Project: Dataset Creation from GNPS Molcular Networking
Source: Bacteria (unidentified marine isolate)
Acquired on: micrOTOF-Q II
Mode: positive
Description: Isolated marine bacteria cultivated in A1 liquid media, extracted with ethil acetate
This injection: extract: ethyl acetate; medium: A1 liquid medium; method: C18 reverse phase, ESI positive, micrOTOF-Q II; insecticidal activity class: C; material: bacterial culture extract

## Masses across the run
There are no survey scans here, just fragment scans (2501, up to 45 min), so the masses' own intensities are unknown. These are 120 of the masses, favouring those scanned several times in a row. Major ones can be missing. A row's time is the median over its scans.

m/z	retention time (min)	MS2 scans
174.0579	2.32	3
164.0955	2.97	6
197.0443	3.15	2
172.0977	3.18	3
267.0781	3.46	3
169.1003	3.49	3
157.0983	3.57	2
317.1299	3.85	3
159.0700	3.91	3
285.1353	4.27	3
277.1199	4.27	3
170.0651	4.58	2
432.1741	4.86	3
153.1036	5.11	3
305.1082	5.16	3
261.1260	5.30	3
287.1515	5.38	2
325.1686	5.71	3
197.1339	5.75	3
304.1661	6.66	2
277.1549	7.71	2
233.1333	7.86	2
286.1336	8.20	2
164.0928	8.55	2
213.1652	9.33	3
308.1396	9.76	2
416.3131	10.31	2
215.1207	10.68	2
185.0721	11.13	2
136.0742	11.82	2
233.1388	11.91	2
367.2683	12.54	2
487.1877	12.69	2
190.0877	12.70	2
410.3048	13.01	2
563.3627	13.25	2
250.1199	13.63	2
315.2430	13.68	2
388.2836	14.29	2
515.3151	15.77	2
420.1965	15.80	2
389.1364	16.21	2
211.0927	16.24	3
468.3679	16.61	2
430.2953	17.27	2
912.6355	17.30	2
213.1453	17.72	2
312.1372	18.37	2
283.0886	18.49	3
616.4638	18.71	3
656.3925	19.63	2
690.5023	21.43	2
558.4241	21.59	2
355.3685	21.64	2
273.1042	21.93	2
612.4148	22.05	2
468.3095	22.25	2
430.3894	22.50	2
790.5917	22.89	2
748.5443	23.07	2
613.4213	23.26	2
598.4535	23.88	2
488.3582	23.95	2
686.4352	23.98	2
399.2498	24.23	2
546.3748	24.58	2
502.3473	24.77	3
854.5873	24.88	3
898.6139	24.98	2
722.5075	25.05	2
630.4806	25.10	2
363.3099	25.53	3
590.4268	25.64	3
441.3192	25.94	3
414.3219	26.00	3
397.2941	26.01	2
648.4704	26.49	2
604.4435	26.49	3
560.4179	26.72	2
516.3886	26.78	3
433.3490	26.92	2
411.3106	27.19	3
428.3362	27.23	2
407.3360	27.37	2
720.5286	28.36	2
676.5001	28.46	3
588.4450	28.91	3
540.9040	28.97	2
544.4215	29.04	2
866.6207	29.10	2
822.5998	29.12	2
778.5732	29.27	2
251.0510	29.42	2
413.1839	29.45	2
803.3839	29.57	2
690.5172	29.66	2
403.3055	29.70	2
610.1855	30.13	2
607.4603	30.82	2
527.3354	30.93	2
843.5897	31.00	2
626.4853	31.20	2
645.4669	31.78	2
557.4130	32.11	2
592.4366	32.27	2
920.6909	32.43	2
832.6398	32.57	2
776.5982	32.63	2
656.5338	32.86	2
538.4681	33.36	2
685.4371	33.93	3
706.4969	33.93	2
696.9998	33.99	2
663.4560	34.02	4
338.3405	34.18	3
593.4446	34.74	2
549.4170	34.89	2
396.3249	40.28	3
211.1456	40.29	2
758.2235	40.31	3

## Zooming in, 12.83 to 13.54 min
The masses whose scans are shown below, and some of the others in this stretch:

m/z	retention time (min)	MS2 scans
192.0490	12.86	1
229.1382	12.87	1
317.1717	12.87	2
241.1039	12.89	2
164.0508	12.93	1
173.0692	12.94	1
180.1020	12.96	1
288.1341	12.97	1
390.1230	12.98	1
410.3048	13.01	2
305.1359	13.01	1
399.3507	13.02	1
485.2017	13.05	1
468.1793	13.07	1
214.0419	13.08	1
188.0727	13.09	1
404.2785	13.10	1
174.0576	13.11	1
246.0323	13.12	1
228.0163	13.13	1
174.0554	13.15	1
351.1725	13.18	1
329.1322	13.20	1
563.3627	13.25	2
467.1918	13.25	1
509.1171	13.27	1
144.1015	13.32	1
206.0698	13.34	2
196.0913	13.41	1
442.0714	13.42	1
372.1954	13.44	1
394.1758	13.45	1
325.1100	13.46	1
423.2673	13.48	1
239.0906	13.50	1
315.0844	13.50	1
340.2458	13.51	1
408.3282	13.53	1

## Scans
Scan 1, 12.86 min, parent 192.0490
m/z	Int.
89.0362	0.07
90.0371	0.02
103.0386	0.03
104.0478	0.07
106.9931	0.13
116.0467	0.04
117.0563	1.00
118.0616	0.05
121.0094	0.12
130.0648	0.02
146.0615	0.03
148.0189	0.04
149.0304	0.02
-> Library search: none. Ranked ion formulas (unconfirmed): C10H10NOS+ 0.74. The first would be C10H9NOS as [M+H]+. If C10H10NOS+: peaks explained: 121.0094 C7H5S+, 104.0478 C7H6N+.

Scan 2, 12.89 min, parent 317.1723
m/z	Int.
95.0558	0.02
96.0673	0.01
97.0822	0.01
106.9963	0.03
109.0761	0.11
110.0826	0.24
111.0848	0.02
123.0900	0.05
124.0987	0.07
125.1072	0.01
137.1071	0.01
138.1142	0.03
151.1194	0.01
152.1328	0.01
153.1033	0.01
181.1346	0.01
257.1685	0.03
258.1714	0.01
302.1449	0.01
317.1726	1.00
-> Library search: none. Ranked ion formulas (unconfirmed): C15H21N6O2+ 0.10. Small ions: 109.0761 C6H9N2+.

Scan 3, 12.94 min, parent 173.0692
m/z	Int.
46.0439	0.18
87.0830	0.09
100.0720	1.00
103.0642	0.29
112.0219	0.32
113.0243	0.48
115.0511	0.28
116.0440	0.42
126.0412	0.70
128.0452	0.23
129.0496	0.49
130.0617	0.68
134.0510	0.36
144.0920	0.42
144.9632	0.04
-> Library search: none. Formula: undetermined. Losses from the precursor: HNCO to 130.0617. Small ions: 113.0243 C5H5O3+.

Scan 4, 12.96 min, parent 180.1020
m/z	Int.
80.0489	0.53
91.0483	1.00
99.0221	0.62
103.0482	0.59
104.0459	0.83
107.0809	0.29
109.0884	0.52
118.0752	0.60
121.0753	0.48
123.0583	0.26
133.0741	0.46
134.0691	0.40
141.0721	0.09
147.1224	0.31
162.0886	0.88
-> C10H14NO2+; most likely C10H13NO2 as [M+H]+. No structure assigned. Some main peaks are unassigned, so the spectrum may be mixed.

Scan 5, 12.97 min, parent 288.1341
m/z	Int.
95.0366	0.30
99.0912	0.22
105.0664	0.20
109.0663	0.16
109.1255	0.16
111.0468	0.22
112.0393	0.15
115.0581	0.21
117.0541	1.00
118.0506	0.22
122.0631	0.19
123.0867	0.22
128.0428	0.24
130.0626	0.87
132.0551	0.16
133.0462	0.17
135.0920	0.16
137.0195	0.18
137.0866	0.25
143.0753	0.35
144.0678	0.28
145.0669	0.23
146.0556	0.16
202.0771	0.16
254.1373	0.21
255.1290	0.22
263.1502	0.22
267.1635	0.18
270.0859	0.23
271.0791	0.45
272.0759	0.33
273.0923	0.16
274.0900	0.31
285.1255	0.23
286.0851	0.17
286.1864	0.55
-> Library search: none. Formula: undetermined. Small ions: 112.0393 C5H6NO2+, 99.0912 C5H11N2+.

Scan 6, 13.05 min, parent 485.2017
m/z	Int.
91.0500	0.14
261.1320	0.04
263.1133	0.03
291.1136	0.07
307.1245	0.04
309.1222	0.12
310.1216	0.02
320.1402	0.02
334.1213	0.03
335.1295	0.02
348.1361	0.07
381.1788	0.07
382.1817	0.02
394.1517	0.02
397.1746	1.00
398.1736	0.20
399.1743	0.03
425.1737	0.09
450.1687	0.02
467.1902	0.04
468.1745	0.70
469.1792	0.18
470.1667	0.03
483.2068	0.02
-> Ion formula probably C24H29N4O7+. Confidence 0.51.
Peak assignments: m/z 91.0500 C2H7N2O2+ | m/z 309.1222 C18H17N2O3+ | m/z 425.1737 C23H25N2O6+ loss of CH4N2O | m/z 467.1902 C24H27N4O6+ loss of H2O | m/z 468.1745 C24H26N3O7+ loss of NH3

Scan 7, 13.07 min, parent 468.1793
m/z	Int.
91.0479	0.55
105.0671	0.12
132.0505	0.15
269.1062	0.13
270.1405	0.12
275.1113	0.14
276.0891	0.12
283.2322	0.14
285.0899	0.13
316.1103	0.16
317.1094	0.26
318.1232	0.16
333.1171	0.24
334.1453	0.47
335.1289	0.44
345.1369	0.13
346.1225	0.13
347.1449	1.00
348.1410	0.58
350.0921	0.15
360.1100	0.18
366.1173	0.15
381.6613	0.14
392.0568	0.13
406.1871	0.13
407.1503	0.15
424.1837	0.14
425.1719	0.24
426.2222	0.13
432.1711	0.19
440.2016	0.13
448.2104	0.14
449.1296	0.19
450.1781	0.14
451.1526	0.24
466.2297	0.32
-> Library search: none. Ranked ion formulas (unconfirmed): C21H30N3O7S+ 0.40; C24H26N3O7+ 0.12; C17H30N3O12+ 0.11. Losses from the precursor: NH3 to 451.1526, HNCO to 425.1719, CO2 to 424.1837.

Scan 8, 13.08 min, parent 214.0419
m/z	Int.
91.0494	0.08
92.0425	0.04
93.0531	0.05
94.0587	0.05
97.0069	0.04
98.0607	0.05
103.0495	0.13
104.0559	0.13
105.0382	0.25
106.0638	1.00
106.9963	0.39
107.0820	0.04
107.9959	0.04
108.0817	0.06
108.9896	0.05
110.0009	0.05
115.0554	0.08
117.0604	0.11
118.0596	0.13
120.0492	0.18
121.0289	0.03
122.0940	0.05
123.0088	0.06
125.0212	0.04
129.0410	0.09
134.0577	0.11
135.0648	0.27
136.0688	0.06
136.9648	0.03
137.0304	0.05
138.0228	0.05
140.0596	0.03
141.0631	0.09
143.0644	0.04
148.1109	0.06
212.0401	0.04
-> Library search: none. Formula: undetermined. Small ions: 93.0531 C3H9O3+.

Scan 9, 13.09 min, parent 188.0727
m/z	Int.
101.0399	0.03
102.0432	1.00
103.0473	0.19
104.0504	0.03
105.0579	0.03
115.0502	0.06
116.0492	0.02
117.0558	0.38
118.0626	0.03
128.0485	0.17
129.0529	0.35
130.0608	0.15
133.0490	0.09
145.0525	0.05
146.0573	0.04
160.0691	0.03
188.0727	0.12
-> Ion formula probably C11H10NO2+. This scan alone may not settle the call. Some main peaks are unassigned, so the spectrum may be mixed.

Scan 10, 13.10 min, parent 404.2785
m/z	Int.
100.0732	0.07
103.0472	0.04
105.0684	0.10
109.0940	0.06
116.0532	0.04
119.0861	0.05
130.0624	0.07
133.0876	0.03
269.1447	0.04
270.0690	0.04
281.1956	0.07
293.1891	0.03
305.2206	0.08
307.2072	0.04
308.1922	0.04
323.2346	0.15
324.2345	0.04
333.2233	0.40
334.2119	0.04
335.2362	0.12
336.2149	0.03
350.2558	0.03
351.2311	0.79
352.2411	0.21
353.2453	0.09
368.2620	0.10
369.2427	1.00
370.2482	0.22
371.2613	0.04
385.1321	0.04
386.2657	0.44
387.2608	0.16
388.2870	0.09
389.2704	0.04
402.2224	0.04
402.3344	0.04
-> Ion formula C24H38NO4+; adduct and structure open. Confidence 0.91. Class: Steroids and steroid derivatives.
Chance of each structure for C24H37NO4 [M+H]+: CC(CCC(N)=O)C1CCC2C3C(=O)CC4CC(O)CCC4(C)C3CC(=O)C12C (in silico) 0.17 | CC(CCC(=O)O)C1CCC2C3CCC4CC(=O)CCC4(C)C3CC(=O)NC12C 0.09 | none of these 0.74
Peak assignments: m/z 105.0684 C8H9+ | m/z 119.0861 C9H11+ | m/z 323.2346 C23H31O+ | m/z 333.2233 C24H29O+ | m/z 351.2311 C24H31O2+ loss of 2 H2O + NH3 | m/z 369.2427 C24H33O3+ loss of H2O + NH3 | m/z 386.2657 C24H36NO3+ loss of H2O

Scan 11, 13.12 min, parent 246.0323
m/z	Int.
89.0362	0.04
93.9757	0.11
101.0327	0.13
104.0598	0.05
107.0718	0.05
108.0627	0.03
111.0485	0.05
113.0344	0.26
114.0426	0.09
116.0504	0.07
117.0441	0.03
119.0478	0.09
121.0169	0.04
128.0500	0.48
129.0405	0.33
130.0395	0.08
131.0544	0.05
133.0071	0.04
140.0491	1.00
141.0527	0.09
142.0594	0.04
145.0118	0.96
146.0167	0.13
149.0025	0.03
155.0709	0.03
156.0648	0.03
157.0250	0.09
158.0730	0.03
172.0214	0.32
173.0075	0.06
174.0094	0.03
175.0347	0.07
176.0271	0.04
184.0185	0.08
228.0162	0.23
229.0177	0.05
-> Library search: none. Ranked ion formulas (unconfirmed): C11H8N3O2S+ 0.28. Small ions: 101.0327 C3H5N2O2+.

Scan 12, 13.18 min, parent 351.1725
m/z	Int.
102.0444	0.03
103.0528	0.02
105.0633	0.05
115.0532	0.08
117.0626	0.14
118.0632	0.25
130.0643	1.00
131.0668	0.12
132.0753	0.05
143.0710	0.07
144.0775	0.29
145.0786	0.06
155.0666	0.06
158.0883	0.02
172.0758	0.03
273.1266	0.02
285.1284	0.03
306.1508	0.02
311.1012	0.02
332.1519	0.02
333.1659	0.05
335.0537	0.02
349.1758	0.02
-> Ion formula probably C21H23N2O3+. Confidence 0.61.
Chance of each structure for C21H22N2O3 [M+H]+: OCCc1c(C(c2c[nH]c3ccccc23)C(O)CO)[nH]c2ccccc12 0.20 | 5,5-bis(1H-indol-3-yl)pentane-1,2,3-triol, OCC(O)C(O)CC(c1c[nH]c2ccccc12)c1c[nH]c2ccccc12 0.03 | none of these 0.77
Peak assignments: m/z 115.0532 C9H7+ | m/z 118.0632 C8H8N+ | m/z 130.0643 C9H8N+ | m/z 143.0710 C7H11O3+

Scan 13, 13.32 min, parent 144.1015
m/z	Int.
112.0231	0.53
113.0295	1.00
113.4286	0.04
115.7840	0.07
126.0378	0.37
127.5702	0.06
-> Ion formula C7H14NO2+; adduct and structure open. Some main peaks are unassigned, so the spectrum may be mixed.

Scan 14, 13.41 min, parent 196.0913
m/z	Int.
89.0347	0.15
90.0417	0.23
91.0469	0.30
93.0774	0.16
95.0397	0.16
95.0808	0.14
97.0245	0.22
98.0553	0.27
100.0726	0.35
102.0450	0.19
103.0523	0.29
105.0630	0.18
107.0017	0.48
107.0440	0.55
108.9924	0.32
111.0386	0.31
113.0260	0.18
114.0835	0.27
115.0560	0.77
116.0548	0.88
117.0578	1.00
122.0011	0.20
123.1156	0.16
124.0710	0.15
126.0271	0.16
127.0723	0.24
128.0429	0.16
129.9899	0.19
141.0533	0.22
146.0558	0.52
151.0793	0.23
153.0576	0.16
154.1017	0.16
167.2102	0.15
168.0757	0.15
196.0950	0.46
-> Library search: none. Formula: undetermined.

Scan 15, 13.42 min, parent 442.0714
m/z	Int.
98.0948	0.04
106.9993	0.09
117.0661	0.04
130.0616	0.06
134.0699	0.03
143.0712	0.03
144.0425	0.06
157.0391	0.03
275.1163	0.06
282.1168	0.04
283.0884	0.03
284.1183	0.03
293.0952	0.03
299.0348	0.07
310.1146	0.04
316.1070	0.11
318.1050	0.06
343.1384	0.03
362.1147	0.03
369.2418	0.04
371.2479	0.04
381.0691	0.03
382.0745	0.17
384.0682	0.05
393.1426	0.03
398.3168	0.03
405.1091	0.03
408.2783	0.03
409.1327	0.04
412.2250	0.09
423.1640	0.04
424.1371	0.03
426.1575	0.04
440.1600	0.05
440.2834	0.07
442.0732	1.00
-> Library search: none. Formula: undetermined. Losses from the precursor: SO3 to 362.1147. Small ions: 98.0948 C6H12N+.

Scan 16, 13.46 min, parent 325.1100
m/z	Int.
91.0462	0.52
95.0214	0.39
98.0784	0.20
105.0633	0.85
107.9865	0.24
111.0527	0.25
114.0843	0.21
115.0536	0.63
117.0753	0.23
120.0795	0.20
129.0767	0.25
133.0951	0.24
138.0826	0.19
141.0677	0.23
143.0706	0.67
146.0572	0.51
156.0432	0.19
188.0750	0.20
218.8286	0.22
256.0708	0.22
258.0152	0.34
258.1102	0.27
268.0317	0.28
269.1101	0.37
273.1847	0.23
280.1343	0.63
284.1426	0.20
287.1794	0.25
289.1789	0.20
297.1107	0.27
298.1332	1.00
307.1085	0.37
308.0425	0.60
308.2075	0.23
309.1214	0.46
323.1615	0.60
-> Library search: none. Formula: undetermined. Losses from the precursor: CO to 297.1107. Small ions: 133.0951 C5H13N2O2+.

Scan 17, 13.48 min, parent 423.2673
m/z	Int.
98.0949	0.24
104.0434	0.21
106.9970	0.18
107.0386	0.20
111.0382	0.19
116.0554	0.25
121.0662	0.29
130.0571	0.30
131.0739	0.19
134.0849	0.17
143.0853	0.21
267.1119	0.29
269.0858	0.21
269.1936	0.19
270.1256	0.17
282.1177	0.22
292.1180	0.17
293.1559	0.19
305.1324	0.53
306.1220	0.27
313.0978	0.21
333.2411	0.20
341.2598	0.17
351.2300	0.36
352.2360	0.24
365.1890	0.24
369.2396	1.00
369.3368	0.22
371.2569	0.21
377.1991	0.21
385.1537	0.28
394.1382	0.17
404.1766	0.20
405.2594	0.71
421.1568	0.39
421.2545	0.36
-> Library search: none. Ranked ion formulas (unconfirmed): C23H39N2O3S+ 0.24. Small ions: 98.0949 C6H12N+.

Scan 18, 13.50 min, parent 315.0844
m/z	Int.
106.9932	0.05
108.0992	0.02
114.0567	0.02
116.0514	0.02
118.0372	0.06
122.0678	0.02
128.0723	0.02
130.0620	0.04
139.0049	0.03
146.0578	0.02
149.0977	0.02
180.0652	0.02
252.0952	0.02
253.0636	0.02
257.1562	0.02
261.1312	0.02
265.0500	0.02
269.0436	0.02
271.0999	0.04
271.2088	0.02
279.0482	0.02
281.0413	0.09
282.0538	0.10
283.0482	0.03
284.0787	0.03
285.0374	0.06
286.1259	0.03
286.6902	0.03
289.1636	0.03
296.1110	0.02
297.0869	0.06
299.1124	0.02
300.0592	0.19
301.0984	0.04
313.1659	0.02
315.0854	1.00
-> Ion formula probably C17H15O6+. This scan alone may not settle the call.

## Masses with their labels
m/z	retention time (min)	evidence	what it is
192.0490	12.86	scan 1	unassigned
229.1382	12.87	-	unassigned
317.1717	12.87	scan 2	unassigned
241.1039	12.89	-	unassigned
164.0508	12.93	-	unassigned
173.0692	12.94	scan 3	unassigned
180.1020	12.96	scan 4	probably C10H13NO2 [M+H]+ (the spectrum may be mixed)
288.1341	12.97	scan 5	unassigned
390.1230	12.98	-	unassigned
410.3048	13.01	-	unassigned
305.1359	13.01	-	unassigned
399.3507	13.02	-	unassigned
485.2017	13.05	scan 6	tentatively C24H29N4O7+
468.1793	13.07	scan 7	unassigned
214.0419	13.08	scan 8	unassigned
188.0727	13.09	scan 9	tentatively C11H10NO2+ (the spectrum may be mixed)
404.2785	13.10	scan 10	C24H38NO4+
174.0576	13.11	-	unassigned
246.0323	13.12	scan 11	unassigned
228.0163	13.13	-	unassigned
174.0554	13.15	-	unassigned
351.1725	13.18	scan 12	tentatively C21H23N2O3+
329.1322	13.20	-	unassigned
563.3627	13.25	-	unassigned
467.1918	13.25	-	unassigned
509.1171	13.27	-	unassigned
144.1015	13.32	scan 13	probably C7H14NO2+ (the spectrum may be mixed)
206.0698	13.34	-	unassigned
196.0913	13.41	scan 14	unassigned
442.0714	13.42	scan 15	unassigned
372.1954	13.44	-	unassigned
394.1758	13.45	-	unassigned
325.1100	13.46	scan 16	unassigned
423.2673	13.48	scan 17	unassigned
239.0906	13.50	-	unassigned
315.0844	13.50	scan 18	tentatively C17H15O6+
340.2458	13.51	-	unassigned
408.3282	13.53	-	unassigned